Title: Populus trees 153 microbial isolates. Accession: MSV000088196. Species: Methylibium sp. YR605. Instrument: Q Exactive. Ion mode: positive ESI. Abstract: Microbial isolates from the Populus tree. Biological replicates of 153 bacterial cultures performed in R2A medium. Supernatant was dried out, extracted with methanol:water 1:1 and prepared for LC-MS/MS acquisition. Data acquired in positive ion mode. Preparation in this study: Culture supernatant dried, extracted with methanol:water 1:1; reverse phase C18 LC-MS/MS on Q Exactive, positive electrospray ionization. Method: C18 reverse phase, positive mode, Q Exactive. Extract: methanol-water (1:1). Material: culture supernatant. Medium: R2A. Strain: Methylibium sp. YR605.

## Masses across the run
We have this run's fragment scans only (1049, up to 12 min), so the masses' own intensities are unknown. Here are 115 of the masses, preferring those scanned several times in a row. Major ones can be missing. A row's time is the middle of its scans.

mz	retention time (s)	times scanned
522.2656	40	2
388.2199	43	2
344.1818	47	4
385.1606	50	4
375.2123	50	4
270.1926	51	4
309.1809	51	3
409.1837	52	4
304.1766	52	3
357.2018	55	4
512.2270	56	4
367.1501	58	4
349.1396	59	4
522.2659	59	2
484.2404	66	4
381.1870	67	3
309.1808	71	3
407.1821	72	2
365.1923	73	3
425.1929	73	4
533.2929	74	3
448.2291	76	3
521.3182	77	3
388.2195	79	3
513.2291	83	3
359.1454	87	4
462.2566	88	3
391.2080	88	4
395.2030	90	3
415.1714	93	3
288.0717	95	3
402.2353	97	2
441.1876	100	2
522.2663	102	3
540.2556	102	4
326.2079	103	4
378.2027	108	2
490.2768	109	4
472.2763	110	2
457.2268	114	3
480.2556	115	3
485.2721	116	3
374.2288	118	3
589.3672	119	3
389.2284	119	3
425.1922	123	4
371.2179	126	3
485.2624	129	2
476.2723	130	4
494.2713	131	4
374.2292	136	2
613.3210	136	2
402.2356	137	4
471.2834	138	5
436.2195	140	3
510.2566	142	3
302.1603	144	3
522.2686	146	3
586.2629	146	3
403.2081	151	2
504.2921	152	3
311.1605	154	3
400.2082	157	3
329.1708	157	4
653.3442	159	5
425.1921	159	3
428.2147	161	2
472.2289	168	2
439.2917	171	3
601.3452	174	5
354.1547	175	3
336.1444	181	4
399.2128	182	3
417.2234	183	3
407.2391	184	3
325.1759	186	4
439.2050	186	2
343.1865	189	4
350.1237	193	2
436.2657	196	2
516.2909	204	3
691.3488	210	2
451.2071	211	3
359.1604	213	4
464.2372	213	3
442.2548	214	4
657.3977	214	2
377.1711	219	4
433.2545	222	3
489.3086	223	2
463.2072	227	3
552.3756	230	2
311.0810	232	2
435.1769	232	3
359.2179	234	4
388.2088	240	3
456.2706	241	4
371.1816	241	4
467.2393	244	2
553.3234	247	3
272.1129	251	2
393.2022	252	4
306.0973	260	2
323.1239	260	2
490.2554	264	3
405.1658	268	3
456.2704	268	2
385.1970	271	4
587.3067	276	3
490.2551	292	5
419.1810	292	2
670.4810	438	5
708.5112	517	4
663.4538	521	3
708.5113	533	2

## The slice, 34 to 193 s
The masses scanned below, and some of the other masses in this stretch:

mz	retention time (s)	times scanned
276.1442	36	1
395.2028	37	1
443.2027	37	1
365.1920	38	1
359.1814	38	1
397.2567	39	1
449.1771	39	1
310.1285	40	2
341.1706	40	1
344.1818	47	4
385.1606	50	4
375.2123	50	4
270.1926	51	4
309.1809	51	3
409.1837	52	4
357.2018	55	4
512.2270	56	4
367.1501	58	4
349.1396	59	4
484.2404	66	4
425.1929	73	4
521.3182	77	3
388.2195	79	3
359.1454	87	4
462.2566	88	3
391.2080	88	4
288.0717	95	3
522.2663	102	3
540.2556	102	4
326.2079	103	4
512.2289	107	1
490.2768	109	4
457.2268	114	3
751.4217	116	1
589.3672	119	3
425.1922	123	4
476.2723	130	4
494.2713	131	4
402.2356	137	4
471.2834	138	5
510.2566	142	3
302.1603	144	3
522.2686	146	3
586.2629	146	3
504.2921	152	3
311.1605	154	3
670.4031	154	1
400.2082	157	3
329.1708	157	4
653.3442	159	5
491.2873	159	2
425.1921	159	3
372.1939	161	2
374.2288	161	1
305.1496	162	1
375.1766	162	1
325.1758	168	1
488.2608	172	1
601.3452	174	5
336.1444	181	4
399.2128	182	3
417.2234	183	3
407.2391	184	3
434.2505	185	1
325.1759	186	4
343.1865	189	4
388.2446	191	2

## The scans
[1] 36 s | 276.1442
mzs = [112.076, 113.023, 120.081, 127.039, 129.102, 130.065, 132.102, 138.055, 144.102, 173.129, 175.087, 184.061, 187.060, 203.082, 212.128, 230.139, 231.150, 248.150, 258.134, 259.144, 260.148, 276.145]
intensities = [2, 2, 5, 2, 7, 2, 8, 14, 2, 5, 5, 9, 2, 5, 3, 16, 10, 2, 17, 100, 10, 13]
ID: Ion formula probably C12H22NO6+. A better scan would help confirm this.

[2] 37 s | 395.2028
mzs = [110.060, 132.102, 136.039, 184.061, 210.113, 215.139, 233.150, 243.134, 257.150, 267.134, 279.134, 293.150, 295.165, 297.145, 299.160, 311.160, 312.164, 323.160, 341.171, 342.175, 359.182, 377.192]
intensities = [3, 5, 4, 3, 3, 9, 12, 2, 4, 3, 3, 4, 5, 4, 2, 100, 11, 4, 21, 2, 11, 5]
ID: Ion C16H31N2O9+, likely [M+H]+ of C16H30N2O9; structure open. Likely class: Carboxylic acids and derivatives.
Assigned peaks: 132.102 = C6H14NO2+ | 136.039 = C7H6NO2+ | 215.139 = C10H19N2O3+ | 233.150 = C10H21N2O4+ | 295.165 = C15H23N2O4+ | 297.145 = C14H21N2O5+ | 311.160 = C15H23N2O5+ | 341.171 = C16H25N2O6+ (loss of 3 H2O) | 359.182 = C16H27N2O7+ (loss of 2 H2O) | 377.192 = C16H29N2O8+ (loss of H2O)

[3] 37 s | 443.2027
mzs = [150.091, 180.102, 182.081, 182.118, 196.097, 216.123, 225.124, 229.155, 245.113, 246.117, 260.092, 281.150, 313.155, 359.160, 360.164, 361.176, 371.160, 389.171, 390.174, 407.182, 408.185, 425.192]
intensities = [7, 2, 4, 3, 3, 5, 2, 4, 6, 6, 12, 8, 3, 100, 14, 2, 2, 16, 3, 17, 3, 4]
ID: Ion formula probably C20H31N2O9+.
Assigned peaks: 150.091 = C9H12NO+ | 216.123 = C10H18NO4+ | 229.155 = C11H21N2O3+ | 245.113 = C10H17N2O5+ | 281.150 = C14H21N2O4+ | 359.160 = C19H23N2O5+ | 389.171 = C20H25N2O6+ (loss of 3 H2O) | 407.182 = C20H27N2O7+ (loss of 2 H2O)

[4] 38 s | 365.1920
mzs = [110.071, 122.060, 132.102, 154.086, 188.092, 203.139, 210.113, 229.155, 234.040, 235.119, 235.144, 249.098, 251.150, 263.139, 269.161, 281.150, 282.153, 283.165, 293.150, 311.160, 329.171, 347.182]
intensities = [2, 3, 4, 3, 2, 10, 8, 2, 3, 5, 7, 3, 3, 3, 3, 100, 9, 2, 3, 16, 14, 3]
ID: Ion C15H29N2O8+, likely [M+H]+ of C15H28N2O8; structure open.
Assigned peaks: 203.139 = C9H19N2O3+ | 235.144 = C13H19N2O2+ | 281.150 = C14H21N2O4+ | 311.160 = C15H23N2O5+ (loss of 3 H2O) | 329.171 = C15H25N2O6+ (loss of 2 H2O)

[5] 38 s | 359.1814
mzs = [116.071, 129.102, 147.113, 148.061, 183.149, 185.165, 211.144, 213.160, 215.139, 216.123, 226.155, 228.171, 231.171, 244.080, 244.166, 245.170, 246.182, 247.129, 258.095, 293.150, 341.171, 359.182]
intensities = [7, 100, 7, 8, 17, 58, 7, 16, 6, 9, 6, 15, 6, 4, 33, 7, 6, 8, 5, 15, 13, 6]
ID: Ion formula probably C16H27N2O7+. Another ion of the same compound would help confirm this.
Assigned peaks: 116.071 = C5H10NO2+ | 129.102 = C6H13N2O+ | 147.113 = C6H15N2O2+ | 148.061 = C5H10NO4+ | 183.149 = C10H19N2O+ | 185.165 = C10H21N2O+ | 211.144 = C11H19N2O2+ | 213.160 = C11H21N2O2+ | 215.139 = C10H19N2O3+ | 216.123 = C10H18NO4+ | 231.171 = C11H23N2O3+ | 247.129 = C10H19N2O5+ | 293.150 = C15H21N2O4+ | 341.171 = C16H25N2O6+ (loss of H2O) | 359.182 = C16H27N2O7+ precursor

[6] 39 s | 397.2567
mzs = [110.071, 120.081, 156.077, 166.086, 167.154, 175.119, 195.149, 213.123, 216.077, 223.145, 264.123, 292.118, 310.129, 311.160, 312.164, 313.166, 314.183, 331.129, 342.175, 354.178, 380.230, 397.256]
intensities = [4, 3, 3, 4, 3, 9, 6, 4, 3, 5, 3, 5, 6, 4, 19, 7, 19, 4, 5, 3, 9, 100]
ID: Ion formula probably C18H33N6O4+.
Assigned peaks: 110.071 = C5H8N3+ | 120.081 = C8H10N+ | 156.077 = C6H10N3O2+ | 166.086 = C9H12NO2+ | 167.154 = C10H19N2+ | 175.119 = C6H15N4O2+ | 195.149 = C11H19N2O+ | 213.123 = C10H17N2O3+ | 216.077 = C11H10N3O2+ | 223.145 = C12H19N2O2+ | 264.123 = C14H18NO4+ | 311.160 = C13H21N5O4+• | 314.183 = C13H24N5O4+ (loss of C5H9N) | 380.230 = C18H30N5O4+ (loss of NH3) | 397.256 = C18H33N6O4+ precursor

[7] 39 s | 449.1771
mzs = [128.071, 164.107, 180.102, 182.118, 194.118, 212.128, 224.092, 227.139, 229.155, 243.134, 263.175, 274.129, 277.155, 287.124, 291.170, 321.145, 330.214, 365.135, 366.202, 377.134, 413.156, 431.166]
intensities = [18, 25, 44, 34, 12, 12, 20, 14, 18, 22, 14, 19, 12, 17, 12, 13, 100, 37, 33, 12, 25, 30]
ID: Ion C18H29N2O11+, likely [M+H]+ of C18H28N2O11; structure open. A better scan would help confirm this.
Assigned peaks: 128.071 = C6H10NO2+ | 164.107 = C10H14NO+ | 180.102 = C10H14NO2+ | 182.118 = C10H16NO2+ | 194.118 = C11H16NO2+ | 212.128 = C11H18NO3+ | 224.092 = C11H14NO4+ | 227.139 = C11H19N2O3+ | 229.155 = C11H21N2O3+ | 243.134 = C11H19N2O4+ | 263.175 = C15H23N2O2+ | 274.129 = C12H20NO6+ | 277.155 = C15H21N2O3+ | 287.124 = C12H19N2O6+ | 291.170 = C16H23N2O3+ | 321.145 = C16H21N2O5+ | 365.135 = C17H21N2O7+ | 377.134 = C18H21N2O7+ | 413.156 = C18H25N2O9+ (loss of 2 H2O) | 431.166 = C18H27N2O10+ (loss of H2O)

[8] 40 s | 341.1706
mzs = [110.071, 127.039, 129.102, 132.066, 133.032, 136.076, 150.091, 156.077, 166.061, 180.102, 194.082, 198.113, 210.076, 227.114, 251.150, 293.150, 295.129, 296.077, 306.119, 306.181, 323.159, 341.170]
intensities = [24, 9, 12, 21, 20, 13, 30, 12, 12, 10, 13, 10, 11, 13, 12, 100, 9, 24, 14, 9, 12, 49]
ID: Ion C16H25N2O6+, likely [M+H]+ of C16H24N2O6; structure open.
Assigned peaks: 127.039 = C6H7O3+ | 129.102 = C6H13N2O+ | 132.066 = C5H10NO3+ | 136.076 = C8H10NO+ | 150.091 = C9H12NO+ | 180.102 = C10H14NO2+ | 194.082 = C10H12NO3+ | 198.113 = C10H16NO3+ | 210.076 = C10H12NO4+ | 293.150 = C15H21N2O4+ (loss of CH4O2) | 295.129 = C14H19N2O5+ (loss of C2H6O) | 323.159 = C16H23N2O5+ (loss of H2O) | 341.170 = C16H25N2O6+ precursor

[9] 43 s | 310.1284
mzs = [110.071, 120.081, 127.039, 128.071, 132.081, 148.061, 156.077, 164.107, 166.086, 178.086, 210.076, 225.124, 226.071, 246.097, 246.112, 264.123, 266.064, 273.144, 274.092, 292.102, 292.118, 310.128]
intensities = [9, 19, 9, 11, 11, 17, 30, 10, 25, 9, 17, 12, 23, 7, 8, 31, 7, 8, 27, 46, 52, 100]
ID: Ion C15H20NO6+, likely [M+H]+ of C15H19NO6; structure open.
Assigned peaks: 120.081 = C8H10N+ | 127.039 = C6H7O3+ | 128.071 = C6H10NO2+ | 132.081 = C9H10N+ | 148.061 = C5H10NO4+ | 164.107 = C10H14NO+ | 166.086 = C9H12NO2+ | 178.086 = C10H12NO2+ | 210.076 = C10H12NO4+ | 226.071 = C10H12NO5+ (loss of C5H8O) | 246.097 = C10H16NO6+ (loss of C5H4) | 246.112 = C14H16NO3+ (loss of CH2O2 + H2O) | 264.123 = C14H18NO4+ (loss of CH2O2) | 292.118 = C15H18NO5+ (loss of H2O) | 310.128 = C15H20NO6+ precursor

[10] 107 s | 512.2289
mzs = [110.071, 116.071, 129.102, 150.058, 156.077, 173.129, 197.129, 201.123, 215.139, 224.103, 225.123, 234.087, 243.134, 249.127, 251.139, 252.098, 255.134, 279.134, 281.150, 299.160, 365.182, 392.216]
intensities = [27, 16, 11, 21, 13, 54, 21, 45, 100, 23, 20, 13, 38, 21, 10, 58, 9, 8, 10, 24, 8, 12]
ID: Ion C20H38N3O10S+, likely [M+H]+ of C20H37N3O10S; structure open. A better scan would help confirm this.
Assigned peaks: 110.071 = C5H8N3+ | 116.071 = C5H10NO2+ | 129.102 = C6H13N2O+ | 150.058 = C5H12NO2S+ | 156.077 = C6H10N3O2+ | 173.129 = C8H17N2O2+ | 197.129 = C10H17N2O2+ | 201.123 = C9H17N2O3+ | 215.139 = C10H19N2O3+ | 224.103 = C10H14N3O3+ | 225.123 = C11H17N2O3+ | 234.087 = C11H12N3O3+ | 243.134 = C11H19N2O4+ | 251.139 = C13H19N2O3+ | 252.098 = C11H14N3O4+ | 255.134 = C12H19N2O4+ | 279.134 = C14H19N2O4+ | 281.150 = C14H21N2O4+ | 299.160 = C14H23N2O5+ | 365.182 = C16H29O9+

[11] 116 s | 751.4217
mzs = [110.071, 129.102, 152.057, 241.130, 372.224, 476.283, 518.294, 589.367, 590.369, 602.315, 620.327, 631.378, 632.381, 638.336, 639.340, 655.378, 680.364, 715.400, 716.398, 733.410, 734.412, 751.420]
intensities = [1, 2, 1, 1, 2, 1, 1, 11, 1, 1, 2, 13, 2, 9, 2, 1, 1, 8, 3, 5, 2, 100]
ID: Mass differences fit H2O to 733.410, 2 H2O to 715.400, C6H10O5 to 589.367. By mass alone: 129.102 C6H13N2O+, 110.071 C5H8N3+. No formula scored well. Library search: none.

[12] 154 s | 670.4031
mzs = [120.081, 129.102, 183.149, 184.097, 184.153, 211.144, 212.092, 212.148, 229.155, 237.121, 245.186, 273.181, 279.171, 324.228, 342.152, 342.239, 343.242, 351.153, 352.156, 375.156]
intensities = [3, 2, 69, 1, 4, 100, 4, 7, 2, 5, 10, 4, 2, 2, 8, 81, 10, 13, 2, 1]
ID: No formula scored well. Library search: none.

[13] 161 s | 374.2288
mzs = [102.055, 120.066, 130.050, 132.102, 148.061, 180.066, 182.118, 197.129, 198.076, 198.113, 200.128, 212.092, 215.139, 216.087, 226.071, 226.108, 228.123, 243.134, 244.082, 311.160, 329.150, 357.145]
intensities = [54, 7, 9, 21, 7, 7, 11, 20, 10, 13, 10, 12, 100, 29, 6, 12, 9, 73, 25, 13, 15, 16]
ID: Tentatively Leu-Glu-Ile, CCC(C)C(NC(=O)C(CCC(=O)O)NC(=O)C(N)CC(C)C)C(=O)O or a related isomer (C17H31N3O6, [M+H]+).
Assigned peaks: 102.055 = C4H8NO2+ | 120.066 = C4H10NO3+ | 130.050 = C5H8NO3+ | 132.102 = C6H14NO2+ | 148.061 = C5H10NO4+ | 180.066 = C9H10NO3+ | 182.118 = C10H16NO2+ | 197.129 = C10H17N2O2+ | 198.076 = C9H12NO4+ | 198.113 = C10H16NO3+ | 200.128 = C10H18NO3+ | 212.092 = C10H14NO4+ | 215.139 = C10H19N2O3+ | 216.087 = C9H14NO5+ | 226.108 = C11H16NO4+ | 228.123 = C11H18NO4+ | 243.134 = C11H19N2O4+ | 244.082 = C10H14NO6+ | 311.160 = C15H23N2O5+

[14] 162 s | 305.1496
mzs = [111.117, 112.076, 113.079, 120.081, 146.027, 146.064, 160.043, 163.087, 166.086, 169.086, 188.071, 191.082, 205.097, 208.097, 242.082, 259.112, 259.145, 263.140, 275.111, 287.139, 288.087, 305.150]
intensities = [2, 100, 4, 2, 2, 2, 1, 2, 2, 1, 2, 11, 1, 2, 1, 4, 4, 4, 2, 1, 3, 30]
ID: The ion is C16H21N2O4+. Likely class: Carboxylic acids and derivatives.
Assigned peaks: 112.076 = C6H10NO+ | 191.082 = C10H11N2O2+ | 259.145 = C15H19N2O2+ (loss of CH2O2) | 263.140 = C14H19N2O3+ (loss of C2H2O) | 305.150 = C16H21N2O4+ precursor

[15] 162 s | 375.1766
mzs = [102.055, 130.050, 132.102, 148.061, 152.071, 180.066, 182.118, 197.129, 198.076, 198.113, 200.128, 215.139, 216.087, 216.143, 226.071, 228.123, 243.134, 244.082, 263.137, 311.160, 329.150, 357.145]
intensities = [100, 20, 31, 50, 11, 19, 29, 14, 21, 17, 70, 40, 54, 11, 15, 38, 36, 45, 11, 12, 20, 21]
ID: Ion C16H27N2O8+, likely [M+H]+ of C16H26N2O8; structure open. Likely class: Carboxylic acids and derivatives.
Assigned peaks: 102.055 = C4H8NO2+ | 130.050 = C5H8NO3+ | 132.102 = C6H14NO2+ | 148.061 = C5H10NO4+ | 152.071 = C8H10NO2+ | 180.066 = C9H10NO3+ | 182.118 = C10H16NO2+ | 197.129 = C10H17N2O2+ | 198.076 = C9H12NO4+ | 198.113 = C10H16NO3+ | 200.128 = C10H18NO3+ | 215.139 = C10H19N2O3+ | 216.087 = C9H14NO5+ | 226.071 = C10H12NO5+ | 228.123 = C11H18NO4+ | 243.134 = C11H19N2O4+ | 244.082 = C10H14NO6+ | 311.160 = C15H23N2O5+ (loss of CH2O2 + H2O)

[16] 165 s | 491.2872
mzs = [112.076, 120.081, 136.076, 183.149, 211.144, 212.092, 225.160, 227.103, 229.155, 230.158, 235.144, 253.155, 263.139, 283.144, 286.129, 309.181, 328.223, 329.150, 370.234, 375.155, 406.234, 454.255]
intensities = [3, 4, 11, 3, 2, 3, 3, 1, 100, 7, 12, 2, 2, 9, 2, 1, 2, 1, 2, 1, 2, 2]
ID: Ion C25H39N4O6+, likely [M+H]+ of C25H38N4O6; structure open. Likely class: Carboxylic acids and derivatives.
Candidates for C25H38N4O6 [M+H]+, with the chance of each: tyrosyl-l-valyl-l-prolyl-l-leucine, CC(C)CC(NC(=O)C1CCCN1C(=O)C(NC(=O)C(N)Cc1ccc(O)cc1)C(C)C)C(=O)O 46% | CCC(C)C(NC(=O)C1CCCN1C(=O)C(NC(=O)C(N)Cc1ccc(O)cc1)C(C)C)C(=O)O (in silico) 9% | none of these 45%
Assigned peaks: 136.076 = C8H10NO+ | 229.155 = C11H21N2O3+ | 235.144 = C13H19N2O2+ | 283.144 = C17H19N2O2+

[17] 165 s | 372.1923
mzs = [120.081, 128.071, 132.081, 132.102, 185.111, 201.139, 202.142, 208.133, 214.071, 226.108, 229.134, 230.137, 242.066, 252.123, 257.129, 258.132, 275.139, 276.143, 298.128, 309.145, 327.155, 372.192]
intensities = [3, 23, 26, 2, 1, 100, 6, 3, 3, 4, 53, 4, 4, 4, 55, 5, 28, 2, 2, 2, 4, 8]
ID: Ion C20H26N3O4+, likely [M+H]+ of C20H25N3O4; structure open. Likely class: Carboxylic acids and derivatives.
Assigned peaks: 128.071 = C6H10NO2+ | 132.081 = C9H10N+ | 201.139 = C13H17N2+ | 229.134 = C14H17N2O+ | 252.123 = C13H18NO4+ | 257.129 = C15H17N2O2+ | 275.139 = C15H19N2O3+ (loss of C5H7NO) | 372.192 = C20H26N3O4+ precursor

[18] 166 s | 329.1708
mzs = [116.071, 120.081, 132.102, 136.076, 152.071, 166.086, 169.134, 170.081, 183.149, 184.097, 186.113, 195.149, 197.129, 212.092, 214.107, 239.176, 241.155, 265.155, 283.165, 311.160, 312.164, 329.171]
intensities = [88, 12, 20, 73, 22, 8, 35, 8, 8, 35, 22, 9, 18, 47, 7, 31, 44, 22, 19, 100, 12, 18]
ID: Ion C15H25N2O6+, likely [M+H]+ of C15H24N2O6; structure open. Likely class: Carboxylic acids and derivatives.
Assigned peaks: 116.071 = C5H10NO2+ | 120.081 = C8H10N+ | 132.102 = C6H14NO2+ | 136.076 = C8H10NO+ | 152.071 = C8H10NO2+ | 166.086 = C9H12NO2+ | 169.134 = C9H17N2O+ | 170.081 = C8H12NO3+ | 183.149 = C10H19N2O+ | 184.097 = C9H14NO3+ | 186.113 = C9H16NO3+ | 195.149 = C11H19N2O+ | 197.129 = C10H17N2O2+ | 212.092 = C10H14NO4+ | 214.107 = C10H16NO4+ | 239.176 = C13H23N2O2+ (loss of C2H2O4) | 241.155 = C12H21N2O3+ (loss of C3H4O3) | 265.155 = C14H21N2O3+ (loss of CH2O2 + H2O) | 283.165 = C14H23N2O4+ (loss of CH2O2) | 311.160 = C15H23N2O5+ (loss of H2O) | 329.171 = C15H25N2O6+ precursor

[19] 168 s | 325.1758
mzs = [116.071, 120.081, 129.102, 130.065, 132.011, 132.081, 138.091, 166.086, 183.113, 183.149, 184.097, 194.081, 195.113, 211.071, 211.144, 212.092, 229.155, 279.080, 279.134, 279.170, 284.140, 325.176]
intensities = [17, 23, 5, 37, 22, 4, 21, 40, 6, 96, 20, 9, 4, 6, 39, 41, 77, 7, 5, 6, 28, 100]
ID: The ion is C16H25N2O5+. May be an in-source fragment.
Assigned peaks: 116.071 = C5H10NO2+ | 120.081 = C8H10N+ | 129.102 = C6H13N2O+ | 130.065 = C9H8N+ | 132.081 = C9H10N+ | 138.091 = C8H12NO+ | 166.086 = C9H12NO2+ | 183.113 = C9H15N2O2+ | 183.149 = C10H19N2O+ | 184.097 = C9H14NO3+ | 194.081 = C10H12NO3+ | 195.113 = C10H15N2O2+ | 211.071 = C9H11N2O4+ | 211.144 = C11H19N2O2+ | 212.092 = C10H14NO4+ | 229.155 = C11H21N2O3+ (loss of C5H4O2) | 279.134 = C14H19N2O4+ (loss of C2H6O) | 279.170 = C15H23N2O3+ (loss of CH2O2) | 325.176 = C16H25N2O5+ precursor

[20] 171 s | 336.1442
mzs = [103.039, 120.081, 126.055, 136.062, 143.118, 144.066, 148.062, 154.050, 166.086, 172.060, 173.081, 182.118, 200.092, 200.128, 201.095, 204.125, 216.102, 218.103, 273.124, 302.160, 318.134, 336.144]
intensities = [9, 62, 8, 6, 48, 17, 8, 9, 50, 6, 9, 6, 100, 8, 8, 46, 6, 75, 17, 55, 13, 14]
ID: The ion is C17H22NO6+.
Assigned peaks: 103.039 = C4H7O3+ | 120.081 = C8H10N+ | 126.055 = C6H8NO2+ | 144.066 = C6H10NO3+ | 154.050 = C7H8NO3+ | 166.086 = C9H12NO2+ | 172.060 = C7H10NO4+ | 173.081 = C8H13O4+ | 182.118 = C10H16NO2+ | 200.092 = C9H14NO4+ | 200.128 = C10H18NO3+ | 216.102 = C13H14NO2+ | 218.103 = C9H16NO5+ | 318.134 = C17H20NO5+ (loss of H2O) | 336.144 = C17H22NO6+ precursor

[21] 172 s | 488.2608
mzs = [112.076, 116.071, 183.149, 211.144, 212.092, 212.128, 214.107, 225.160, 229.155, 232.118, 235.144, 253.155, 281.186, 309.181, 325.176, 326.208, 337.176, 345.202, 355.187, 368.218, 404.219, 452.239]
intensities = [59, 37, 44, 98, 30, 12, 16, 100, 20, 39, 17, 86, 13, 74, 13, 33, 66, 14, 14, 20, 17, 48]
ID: Ion C22H38N3O9+, likely [M+H]+ of C22H37N3O9; structure open.
Assigned peaks: 112.076 = C6H10NO+ | 116.071 = C5H10NO2+ | 183.149 = C10H19N2O+ | 211.144 = C11H19N2O2+ | 212.092 = C10H14NO4+ | 212.128 = C11H18NO3+ | 214.107 = C10H16NO4+ | 225.160 = C12H21N2O2+ | 229.155 = C11H21N2O3+ | 232.118 = C10H18NO5+ | 235.144 = C13H19N2O2+ | 253.155 = C13H21N2O3+ | 281.186 = C15H25N2O3+ | 309.181 = C16H25N2O4+ | 325.176 = C16H25N2O5+ | 326.208 = C16H28N3O4+ | 337.176 = C17H25N2O5+ | 345.202 = C16H29N2O6+ | 355.187 = C17H27N2O6+ | 368.218 = C18H30N3O5+ | 404.219 = C21H30N3O5+ | 452.239 = C22H34N3O7+ (loss of 2 H2O)

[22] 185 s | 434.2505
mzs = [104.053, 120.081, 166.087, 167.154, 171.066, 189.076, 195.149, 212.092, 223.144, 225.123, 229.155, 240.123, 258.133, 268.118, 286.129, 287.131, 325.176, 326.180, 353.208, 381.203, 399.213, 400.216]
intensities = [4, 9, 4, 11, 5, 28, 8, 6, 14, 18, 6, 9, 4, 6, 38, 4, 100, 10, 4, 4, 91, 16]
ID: Ion formula probably C19H36N3O8+. Another ion of the same compound would help confirm this.
Assigned peaks: 120.081 = C8H10N+ | 167.154 = C10H19N2+ | 171.066 = C8H11O4+ | 189.076 = C8H13O5+ | 195.149 = C11H19N2O+ | 212.092 = C10H14NO4+ | 223.144 = C12H19N2O2+ | 225.123 = C11H17N2O3+ | 229.155 = C11H21N2O3+ | 240.123 = C12H18NO4+ | 258.133 = C12H20NO5+ | 286.129 = C13H20NO6+ | 325.176 = C16H25N2O5+ | 353.208 = C18H29N2O5+ | 381.203 = C19H29N2O6+ (loss of 2 H2O + NH3) | 399.213 = C19H31N2O7+ (loss of H2O + NH3)

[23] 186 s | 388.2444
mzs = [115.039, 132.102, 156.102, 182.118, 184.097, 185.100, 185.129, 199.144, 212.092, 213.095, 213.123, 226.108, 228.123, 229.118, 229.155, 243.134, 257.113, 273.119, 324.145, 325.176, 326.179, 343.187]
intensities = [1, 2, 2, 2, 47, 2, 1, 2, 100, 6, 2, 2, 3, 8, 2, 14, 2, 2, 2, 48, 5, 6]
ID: Ion formula probably C18H34N3O6+. This spectrum alone may not be enough to confirm it.
Assigned peaks: 184.097 = C9H14NO3+ | 212.092 = C10H14NO4+ | 229.118 = C10H17N2O4+ | 243.134 = C11H19N2O4+ | 325.176 = C16H25N2O5+ | 343.187 = C16H27N2O6+ (loss of C2H7N)

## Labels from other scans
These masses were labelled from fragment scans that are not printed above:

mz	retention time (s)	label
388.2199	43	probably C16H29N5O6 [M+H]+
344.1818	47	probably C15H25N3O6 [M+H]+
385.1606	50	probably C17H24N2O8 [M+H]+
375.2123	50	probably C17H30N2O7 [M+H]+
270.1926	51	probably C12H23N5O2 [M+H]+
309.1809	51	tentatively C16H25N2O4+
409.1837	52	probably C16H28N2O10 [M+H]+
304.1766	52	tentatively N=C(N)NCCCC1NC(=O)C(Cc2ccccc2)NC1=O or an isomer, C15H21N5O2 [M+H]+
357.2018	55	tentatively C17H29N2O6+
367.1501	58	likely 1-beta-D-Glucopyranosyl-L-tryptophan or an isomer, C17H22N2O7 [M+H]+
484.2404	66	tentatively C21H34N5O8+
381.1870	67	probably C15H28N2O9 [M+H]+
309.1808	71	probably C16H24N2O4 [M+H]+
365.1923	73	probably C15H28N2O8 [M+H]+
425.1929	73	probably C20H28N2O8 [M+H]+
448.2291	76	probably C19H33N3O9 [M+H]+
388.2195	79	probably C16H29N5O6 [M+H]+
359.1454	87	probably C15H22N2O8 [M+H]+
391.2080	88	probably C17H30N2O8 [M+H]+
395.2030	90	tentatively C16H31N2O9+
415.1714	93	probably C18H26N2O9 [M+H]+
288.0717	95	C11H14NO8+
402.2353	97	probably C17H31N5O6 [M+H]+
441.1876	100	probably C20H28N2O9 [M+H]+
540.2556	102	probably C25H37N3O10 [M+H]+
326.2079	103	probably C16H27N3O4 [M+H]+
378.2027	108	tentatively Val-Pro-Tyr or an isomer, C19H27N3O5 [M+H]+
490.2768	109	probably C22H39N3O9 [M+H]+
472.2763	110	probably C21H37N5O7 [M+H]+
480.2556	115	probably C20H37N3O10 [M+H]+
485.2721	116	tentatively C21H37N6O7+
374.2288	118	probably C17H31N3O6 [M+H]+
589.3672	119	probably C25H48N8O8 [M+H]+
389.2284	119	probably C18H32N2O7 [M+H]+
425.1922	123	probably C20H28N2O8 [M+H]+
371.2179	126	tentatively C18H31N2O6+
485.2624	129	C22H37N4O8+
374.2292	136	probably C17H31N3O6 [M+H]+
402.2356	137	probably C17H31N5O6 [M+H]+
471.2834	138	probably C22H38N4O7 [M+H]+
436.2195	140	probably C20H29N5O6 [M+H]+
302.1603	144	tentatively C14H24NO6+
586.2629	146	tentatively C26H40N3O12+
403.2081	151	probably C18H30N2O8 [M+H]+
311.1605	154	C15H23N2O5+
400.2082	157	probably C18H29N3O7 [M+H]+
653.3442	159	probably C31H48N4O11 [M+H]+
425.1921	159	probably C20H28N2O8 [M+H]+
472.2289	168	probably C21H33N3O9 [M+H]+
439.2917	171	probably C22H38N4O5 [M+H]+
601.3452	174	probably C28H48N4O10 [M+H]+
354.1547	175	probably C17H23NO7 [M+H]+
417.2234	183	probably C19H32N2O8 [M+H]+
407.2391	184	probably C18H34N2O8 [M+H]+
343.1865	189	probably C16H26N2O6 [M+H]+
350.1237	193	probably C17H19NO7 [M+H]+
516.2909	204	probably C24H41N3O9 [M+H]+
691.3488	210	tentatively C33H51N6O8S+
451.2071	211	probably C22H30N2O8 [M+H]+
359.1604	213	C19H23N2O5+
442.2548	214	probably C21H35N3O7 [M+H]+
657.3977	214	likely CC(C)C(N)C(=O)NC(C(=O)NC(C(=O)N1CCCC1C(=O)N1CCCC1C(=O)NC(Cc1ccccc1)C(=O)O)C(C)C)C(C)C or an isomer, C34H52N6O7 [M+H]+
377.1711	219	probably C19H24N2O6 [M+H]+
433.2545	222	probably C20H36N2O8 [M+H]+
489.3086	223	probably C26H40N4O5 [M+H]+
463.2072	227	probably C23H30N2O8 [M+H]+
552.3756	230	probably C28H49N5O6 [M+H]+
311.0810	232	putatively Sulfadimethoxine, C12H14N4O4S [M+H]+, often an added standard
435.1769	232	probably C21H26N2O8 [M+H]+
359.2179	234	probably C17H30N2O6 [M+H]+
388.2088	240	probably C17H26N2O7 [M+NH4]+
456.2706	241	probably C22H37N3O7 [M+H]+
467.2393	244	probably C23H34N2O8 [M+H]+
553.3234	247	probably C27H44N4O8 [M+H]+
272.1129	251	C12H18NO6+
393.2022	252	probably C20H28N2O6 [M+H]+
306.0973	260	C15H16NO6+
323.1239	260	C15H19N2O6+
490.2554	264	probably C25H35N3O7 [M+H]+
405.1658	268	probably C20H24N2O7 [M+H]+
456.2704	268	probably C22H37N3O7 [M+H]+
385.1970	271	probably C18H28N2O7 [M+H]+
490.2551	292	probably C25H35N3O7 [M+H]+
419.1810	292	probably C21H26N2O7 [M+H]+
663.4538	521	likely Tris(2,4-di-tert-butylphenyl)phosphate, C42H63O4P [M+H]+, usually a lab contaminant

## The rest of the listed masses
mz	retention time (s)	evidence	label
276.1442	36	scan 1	tentatively C12H22NO6+
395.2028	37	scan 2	probably C16H30N2O9 [M+H]+
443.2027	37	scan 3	tentatively C20H31N2O9+
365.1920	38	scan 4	probably C15H28N2O8 [M+H]+
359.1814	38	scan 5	tentatively C16H27N2O7+
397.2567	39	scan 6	tentatively C18H33N6O4+
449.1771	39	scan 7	probably C18H28N2O11 [M+H]+
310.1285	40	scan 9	probably C15H19NO6 [M+H]+
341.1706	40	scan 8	probably C16H24N2O6 [M+H]+
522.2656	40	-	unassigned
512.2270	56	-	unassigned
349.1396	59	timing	probably [M+H-H2O]+ of the molecule that gives 367.1501 (likely 1-beta-D-Glucopyranosyl-L-tryptophan or an isomer)
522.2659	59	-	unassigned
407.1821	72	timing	probably [M+H-H2O]+ of the molecule that gives 425.1929 (C20H28N2O8)
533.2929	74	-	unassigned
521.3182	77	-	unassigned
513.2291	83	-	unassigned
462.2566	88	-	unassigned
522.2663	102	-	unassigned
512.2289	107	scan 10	probably C20H37N3O10S [M+H]+
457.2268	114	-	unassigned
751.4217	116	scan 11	unassigned
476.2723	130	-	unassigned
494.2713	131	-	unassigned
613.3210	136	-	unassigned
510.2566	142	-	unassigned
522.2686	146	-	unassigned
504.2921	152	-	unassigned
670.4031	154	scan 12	unassigned
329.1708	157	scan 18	probably C15H24N2O6 [M+H]+
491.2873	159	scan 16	probably C25H38N4O6 [M+H]+
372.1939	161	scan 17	probably C20H25N3O4 [M+H]+
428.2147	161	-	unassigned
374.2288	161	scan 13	tentatively Leu-Glu-Ile or an isomer, C17H31N3O6 [M+H]+
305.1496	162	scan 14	C16H21N2O4+
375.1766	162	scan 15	probably C16H26N2O8 [M+H]+
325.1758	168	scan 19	C16H25N2O5+
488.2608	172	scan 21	probably C22H37N3O9 [M+H]+
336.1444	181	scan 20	C17H22NO6+
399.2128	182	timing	probably [M+H-H2O]+ of the molecule that gives 417.2234 (C19H32N2O8)
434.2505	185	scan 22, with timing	probably [M+NH4]+ of the molecule that gives 417.2234 (C19H32N2O8)
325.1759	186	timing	probably [M+H-H2O]+ of the molecule that gives 343.1865 (C16H26N2O6)
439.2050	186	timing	probably [M+Na]+ of the molecule that gives 417.2234 (C19H32N2O8)
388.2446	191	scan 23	tentatively C18H34N3O6+
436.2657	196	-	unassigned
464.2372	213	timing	probably [M+Na]+ of the molecule that gives 442.2548 (C21H35N3O7)
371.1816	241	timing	probably [M+H]+ of the molecule that gives 388.2088 (C17H26N2O7)
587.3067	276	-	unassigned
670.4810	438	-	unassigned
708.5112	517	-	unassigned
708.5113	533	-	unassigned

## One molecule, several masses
- At 58 s, 2 masses probably come from one molecule, likely 1-beta-D-Glucopyranosyl-L-tryptophan or an isomer (C17H22N2O7): 367.1501 [M+H]+ and 349.1396 [M+H-H2O]+.
- At 73 s, 2 masses probably come from one molecule, C20H28N2O8: 425.1929 [M+H]+ and 407.1821 [M+H-H2O]+.
- At 183 s, 4 masses probably come from one molecule, C19H32N2O8: 417.2234 [M+H]+, 439.2050 [M+Na]+, 434.2505 [M+NH4]+ and 399.2128 [M+H-H2O]+.
- At 189 s, 2 masses probably come from one molecule, C16H26N2O6: 343.1865 [M+H]+ and 325.1759 [M+H-H2O]+.
- At 214 s, 2 masses probably come from one molecule, C21H35N3O7: 442.2548 [M+H]+ and 464.2372 [M+Na]+.
- At 240 s, 2 masses probably come from one molecule, C17H26N2O7: 388.2088 [M+NH4]+ and 371.1816 [M+H]+.